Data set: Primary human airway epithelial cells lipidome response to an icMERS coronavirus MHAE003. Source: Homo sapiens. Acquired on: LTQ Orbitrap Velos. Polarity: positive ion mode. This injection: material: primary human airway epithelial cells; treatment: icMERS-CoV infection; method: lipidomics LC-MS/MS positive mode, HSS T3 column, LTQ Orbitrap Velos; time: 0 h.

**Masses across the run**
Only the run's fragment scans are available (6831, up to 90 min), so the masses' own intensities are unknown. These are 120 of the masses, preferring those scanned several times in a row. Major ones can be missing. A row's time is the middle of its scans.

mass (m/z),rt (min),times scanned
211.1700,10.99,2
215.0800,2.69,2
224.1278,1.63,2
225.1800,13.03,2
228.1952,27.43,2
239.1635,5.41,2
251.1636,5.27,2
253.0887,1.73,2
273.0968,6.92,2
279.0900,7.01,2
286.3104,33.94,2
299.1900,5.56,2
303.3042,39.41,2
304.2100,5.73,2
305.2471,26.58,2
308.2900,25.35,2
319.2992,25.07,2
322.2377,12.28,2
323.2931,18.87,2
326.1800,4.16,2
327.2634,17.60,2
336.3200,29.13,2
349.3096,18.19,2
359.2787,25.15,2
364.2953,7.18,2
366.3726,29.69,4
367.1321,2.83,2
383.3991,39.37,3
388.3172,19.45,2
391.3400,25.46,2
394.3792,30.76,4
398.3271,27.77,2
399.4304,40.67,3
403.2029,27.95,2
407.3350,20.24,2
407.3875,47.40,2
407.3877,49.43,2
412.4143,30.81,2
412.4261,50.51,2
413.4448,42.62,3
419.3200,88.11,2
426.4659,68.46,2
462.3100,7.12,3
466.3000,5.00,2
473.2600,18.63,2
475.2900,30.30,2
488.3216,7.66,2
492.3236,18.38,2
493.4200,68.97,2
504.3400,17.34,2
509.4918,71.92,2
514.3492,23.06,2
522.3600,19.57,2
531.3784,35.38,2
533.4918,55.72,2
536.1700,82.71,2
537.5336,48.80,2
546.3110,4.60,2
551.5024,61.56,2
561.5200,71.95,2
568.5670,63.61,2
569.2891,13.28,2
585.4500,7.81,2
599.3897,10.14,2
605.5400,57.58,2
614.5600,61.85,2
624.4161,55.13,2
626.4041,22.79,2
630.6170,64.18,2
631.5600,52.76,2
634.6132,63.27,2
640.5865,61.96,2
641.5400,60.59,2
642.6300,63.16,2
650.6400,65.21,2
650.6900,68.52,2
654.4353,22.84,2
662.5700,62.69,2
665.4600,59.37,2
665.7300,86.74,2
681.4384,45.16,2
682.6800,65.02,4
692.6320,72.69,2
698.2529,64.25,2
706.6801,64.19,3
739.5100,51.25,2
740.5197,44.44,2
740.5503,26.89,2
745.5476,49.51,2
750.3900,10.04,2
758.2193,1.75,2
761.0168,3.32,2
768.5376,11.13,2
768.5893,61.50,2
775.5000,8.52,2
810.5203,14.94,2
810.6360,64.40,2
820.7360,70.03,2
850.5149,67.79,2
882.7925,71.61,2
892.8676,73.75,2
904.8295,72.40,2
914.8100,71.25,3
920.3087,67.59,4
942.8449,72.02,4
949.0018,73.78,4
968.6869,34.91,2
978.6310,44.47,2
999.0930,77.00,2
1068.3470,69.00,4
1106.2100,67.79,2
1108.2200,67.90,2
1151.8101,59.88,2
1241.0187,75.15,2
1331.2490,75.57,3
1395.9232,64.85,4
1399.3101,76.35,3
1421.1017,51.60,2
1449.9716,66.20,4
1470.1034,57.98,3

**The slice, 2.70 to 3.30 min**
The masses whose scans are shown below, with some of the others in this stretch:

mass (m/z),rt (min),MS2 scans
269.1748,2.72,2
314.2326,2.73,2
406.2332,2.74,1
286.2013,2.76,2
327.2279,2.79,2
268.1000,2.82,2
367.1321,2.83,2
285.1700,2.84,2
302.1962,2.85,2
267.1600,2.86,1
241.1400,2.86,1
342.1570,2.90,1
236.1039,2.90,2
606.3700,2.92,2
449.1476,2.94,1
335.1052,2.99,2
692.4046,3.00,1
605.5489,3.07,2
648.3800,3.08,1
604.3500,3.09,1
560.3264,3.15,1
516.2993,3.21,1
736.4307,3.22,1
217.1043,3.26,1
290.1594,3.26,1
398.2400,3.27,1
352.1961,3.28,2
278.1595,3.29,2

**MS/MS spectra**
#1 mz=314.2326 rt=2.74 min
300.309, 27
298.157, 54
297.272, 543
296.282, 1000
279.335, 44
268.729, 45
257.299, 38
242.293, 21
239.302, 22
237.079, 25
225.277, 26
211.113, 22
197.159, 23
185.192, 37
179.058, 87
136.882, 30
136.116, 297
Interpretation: Ion formula probably C17H32NO4+. A better scan would help confirm this. Some main peaks are unassigned, so the spectrum may be mixed.

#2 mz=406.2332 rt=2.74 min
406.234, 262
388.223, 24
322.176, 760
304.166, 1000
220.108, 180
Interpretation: Ranked ion formulas (unconfirmed): C21H32N3O5+ 0.86. Top candidate: [M+H]+ of C21H31N3O5. If C21H32N3O5+: fragments: 322.176 C16H24N3O4+, 304.166 C16H22N3O3+, 220.108 C11H14N3O2+.

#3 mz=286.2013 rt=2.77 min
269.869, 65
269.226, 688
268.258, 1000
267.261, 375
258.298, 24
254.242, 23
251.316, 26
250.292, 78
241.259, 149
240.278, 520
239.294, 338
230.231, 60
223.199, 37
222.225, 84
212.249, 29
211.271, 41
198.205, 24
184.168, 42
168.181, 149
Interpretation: Ion formula probably C15H28NO4+. A better scan would help confirm this. Some main peaks are unassigned, so the spectrum may be mixed.

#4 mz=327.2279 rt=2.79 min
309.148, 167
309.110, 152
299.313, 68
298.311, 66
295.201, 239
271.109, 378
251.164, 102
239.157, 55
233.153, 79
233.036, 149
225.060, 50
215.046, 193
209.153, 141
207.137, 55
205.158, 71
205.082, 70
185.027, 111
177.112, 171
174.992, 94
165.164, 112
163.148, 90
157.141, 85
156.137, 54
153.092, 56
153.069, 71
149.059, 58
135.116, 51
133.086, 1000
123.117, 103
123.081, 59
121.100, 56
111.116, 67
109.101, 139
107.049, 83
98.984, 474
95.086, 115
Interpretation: Fragments with one fitting formula: 165.164 C12H21+, 163.148 C12H19+, 153.092 C9H13O2+, 135.116 C10H15+, 133.086 C6H13O3+, 123.117 C9H15+, 123.081 C8H11O+, 121.100 C9H13+, 111.116 C8H15+, 109.101 C8H13+, 107.049 C7H7O+, 95.086 C7H11+. Possible markers: 133.086 (polyethylene glycol unit).

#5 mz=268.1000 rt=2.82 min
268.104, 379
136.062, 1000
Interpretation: Ion formula probably C13H18NO3S+. A better scan would help confirm this. Some main peaks are unassigned, so the spectrum may be mixed.

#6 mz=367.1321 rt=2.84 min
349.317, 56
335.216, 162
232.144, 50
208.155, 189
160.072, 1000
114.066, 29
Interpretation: Tentatively COC(=O)C(NC(=O)Cc1ccccc1)C1NC(C(=O)O)C(C)(C)S1 (C17H22N2O5S, [M+H]+). A better scan would help confirm this. Confidence 0.67.
Structure candidates for C17H22N2O5S [M+H]+, most likely first:
- 67% COC(=O)C(NC(=O)Cc1ccccc1)C1NC(C(=O)O)C(C)(C)S1
- 33% not listed

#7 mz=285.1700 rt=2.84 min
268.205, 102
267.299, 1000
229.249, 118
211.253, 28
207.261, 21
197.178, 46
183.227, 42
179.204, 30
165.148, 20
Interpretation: The ion is C15H25O5+. A better scan would help confirm this. Some main peaks are unassigned, so the spectrum may be mixed.

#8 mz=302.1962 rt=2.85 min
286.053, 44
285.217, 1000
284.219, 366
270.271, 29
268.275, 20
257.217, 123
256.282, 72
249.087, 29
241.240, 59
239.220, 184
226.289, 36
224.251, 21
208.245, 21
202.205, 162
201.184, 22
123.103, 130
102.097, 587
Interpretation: The ion is C15H28NO5+. A better scan would help confirm this. Some main peaks are unassigned, so the spectrum may be mixed.

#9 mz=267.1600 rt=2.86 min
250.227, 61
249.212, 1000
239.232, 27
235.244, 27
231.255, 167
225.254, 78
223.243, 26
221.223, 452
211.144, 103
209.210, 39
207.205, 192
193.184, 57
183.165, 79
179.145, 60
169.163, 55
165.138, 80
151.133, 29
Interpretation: Ion formula probably C15H23O4+. A better scan would help confirm this. Some main peaks are unassigned, so the spectrum may be mixed.

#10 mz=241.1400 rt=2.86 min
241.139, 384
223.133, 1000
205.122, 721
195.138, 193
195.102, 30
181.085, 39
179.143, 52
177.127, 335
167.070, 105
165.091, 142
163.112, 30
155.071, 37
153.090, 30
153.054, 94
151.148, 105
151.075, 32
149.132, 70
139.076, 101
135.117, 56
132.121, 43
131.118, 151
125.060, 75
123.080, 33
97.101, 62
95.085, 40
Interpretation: Fragments with one fitting formula: 131.118 C6H15N2O+, 97.101 C7H13+.

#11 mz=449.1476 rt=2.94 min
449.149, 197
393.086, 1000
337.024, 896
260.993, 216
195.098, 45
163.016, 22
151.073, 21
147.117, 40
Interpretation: Ion C19H31O8P2+, likely [M+H]+ of C19H30O8P2; structure open. Confidence 0.72.
Fragment ions:
- 147.117 C11H15+
- 260.993 C5H11O8P2+ (loss of C14H20)
- 337.024 C11H15O8P2+ (loss of C8H16)
- 393.086 C15H23O8P2+ (loss of C4H8)
- 449.149 precursor
Structure candidates for C19H30O8P2 [M+H]+, most likely first:
- 51% CC(C)(C)c1ccc(OP2(=O)OCC3(COP(=O)(O)OC3)CO2)c(C(C)(C)C)c1
- 49% not listed

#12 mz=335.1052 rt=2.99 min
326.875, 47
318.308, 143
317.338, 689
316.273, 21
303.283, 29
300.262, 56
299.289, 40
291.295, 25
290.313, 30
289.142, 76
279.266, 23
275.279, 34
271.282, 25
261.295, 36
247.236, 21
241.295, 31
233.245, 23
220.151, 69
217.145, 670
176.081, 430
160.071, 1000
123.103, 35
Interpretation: The ion is C16H19N2O4S+. A better scan would help confirm this.

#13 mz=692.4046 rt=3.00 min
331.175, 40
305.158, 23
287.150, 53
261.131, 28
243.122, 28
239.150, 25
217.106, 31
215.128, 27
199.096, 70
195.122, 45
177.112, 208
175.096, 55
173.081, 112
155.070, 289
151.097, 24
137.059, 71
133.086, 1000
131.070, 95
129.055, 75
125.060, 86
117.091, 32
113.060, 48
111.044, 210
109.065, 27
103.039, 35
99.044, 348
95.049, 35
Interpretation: Ion formula probably C30H62NO16+. Confidence 0.52.
Fragment ions:
- 99.044 C5H7O2+
- 111.044 C6H7O2+
- 113.060 C6H9O2+
- 125.060 C7H9O2+
- 129.055 C6H9O3+
- 131.070 C6H11O3+
- 133.086 C6H13O3+
- 137.059 C8H9O2+
- 155.070 C8H11O3+
- 173.081 C8H13O4+
- 175.096 C8H15O4+
- 177.112 C8H17O4+
- 195.122 C8H19O5+
- 199.096 C10H15O4+
- 287.150 C14H23O6+
- 331.175 C16H27O7+

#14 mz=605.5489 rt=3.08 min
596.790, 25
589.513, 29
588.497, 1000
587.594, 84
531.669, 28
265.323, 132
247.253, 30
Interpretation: The ion is C39H73O4+. A better scan would help confirm this. Some main peaks are unassigned, so the spectrum may be mixed.

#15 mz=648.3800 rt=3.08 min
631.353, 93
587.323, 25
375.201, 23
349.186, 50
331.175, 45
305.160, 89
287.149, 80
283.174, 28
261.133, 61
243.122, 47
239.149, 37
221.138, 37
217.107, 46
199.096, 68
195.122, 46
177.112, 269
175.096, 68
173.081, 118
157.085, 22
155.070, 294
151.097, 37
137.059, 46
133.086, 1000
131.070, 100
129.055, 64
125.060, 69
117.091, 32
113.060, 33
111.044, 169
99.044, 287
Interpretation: Ion C28H58NO15+, likely [M+NH4]+ of C28H54O15; structure open. Confidence 0.78.
Fragment ions:
- 99.044 C5H7O2+
- 111.044 C6H7O2+
- 125.060 C7H9O2+
- 129.055 C6H9O3+
- 131.070 C6H11O3+
- 133.086 C6H13O3+
- 137.059 C8H9O2+
- 155.070 C8H11O3+
- 173.081 C8H13O4+
- 175.096 C8H15O4+
- 177.112 C8H17O4+
- 195.122 C8H19O5+
- 199.096 C10H15O4+
- 217.107 C10H17O5+
- 243.122 C12H19O5+
- 261.133 C12H21O6+
- 287.149 C14H23O6+
- 305.160 C14H25O7+
- 331.175 C16H27O7+
- 349.186 C16H29O8+
- 631.353 C28H55O15+ (loss of NH3)

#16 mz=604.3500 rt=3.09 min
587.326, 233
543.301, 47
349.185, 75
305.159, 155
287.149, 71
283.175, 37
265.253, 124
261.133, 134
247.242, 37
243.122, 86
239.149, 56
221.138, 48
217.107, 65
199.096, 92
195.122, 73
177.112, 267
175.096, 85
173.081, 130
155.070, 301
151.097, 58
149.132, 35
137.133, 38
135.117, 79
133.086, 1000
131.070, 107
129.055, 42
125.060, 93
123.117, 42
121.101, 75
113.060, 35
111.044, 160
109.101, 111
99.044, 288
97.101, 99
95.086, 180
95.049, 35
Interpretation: Ion C26H54NO14+, likely [M+NH4]+ of C26H50O14; structure open. Confidence 0.76.
Fragment ions:
- 95.086 C7H11+
- 97.101 C7H13+
- 99.044 C5H7O2+
- 109.101 C8H13+
- 111.044 C6H7O2+
- 121.101 C9H13+
- 123.117 C9H15+
- 125.060 C7H9O2+
- 129.055 C6H9O3+
- 131.070 C6H11O3+
- 133.086 C6H13O3+
- 135.117 C10H15+
- 151.097 C6H15O4+
- 155.070 C8H11O3+
- 173.081 C8H13O4+
- 175.096 C8H15O4+
- 177.112 C8H17O4+
- 195.122 C8H19O5+
- 199.096 C10H15O4+
- 217.107 C10H17O5+
- 221.138 C10H21O5+
- 239.149 C10H23O6+
- 243.122 C12H19O5+
- 261.133 C12H21O6+
- 265.253 C18H33O+
- 287.149 C14H23O6+
- 305.159 C14H25O7+
- 543.301 C24H47O13+ (loss of C2H7NO)
- 587.326 C26H51O14+ (loss of NH3)

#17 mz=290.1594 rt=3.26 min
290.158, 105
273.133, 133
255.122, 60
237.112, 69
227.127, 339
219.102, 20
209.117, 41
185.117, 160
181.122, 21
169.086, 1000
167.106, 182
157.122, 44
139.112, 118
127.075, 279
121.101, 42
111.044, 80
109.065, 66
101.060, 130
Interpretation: The ion is C13H24NO6+. Confidence 0.99.
Fragment ions:
- 101.060 C5H9O2+ (loss of C8H15NO4)
- 109.065 C7H9O+ (loss of C6H15NO5)
- 111.044 C6H7O2+ (loss of C7H17NO4)
- 121.101 C9H13+ (loss of C4H11NO6)
- 127.075 C7H11O2+ (loss of C6H13NO4)
- 139.112 C9H15O+ (loss of C4H9NO5)
- 157.122 C9H17O2+ (loss of C4H7NO4)
- 167.106 C10H15O2+ (loss of C3H9NO4)
- 169.086 C9H13O3+ (loss of C4H11NO3)
- 185.117 C10H17O3+ (loss of C3H7NO3)
- 209.117 C12H17O3+
- 227.127 C12H19O4+ (loss of CH5NO2)
- 237.112 C13H17O4+ (loss of 2 H2O + NH3)
- 255.122 C13H19O5+ (loss of H2O + NH3)
- 273.133 C13H21O6+ (loss of NH3)
- 290.158 precursor

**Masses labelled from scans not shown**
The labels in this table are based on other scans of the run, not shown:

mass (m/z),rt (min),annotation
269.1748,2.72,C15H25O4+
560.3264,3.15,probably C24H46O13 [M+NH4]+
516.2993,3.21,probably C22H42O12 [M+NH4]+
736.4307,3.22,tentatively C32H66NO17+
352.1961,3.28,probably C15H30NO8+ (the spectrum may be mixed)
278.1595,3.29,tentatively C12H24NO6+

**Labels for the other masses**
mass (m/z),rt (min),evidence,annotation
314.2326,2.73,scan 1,tentatively C17H32NO4+ (the spectrum may be mixed)
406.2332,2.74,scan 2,no label
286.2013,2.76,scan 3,tentatively C15H28NO4+ (the spectrum may be mixed)
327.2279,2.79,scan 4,no label
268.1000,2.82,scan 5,tentatively C13H18NO3S+ (the spectrum may be mixed)
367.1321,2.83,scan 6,"tentatively COC(=O)C(NC(=O)Cc1ccccc1)C1NC(C(=O)O)C(C)(C)S1, C17H22N2O5S [M+H]+"
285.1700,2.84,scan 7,probably C15H25O5+ (the spectrum may be mixed)
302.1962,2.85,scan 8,probably C15H28NO5+ (the spectrum may be mixed)
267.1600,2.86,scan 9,tentatively C15H23O4+ (the spectrum may be mixed)
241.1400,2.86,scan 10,no label
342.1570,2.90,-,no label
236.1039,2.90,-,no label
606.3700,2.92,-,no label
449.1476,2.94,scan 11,probably C19H30O8P2 [M+H]+
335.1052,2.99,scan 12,probably C16H19N2O4S+
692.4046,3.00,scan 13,tentatively C30H62NO16+
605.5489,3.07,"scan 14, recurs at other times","probably C39H73O4+ (the spectrum may be mixed) (perhaps background, or a peak's tail)"
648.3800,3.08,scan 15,probably C28H54O15 [M+NH4]+
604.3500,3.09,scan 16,probably C26H50O14 [M+NH4]+
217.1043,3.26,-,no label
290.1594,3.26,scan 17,C13H24NO6+
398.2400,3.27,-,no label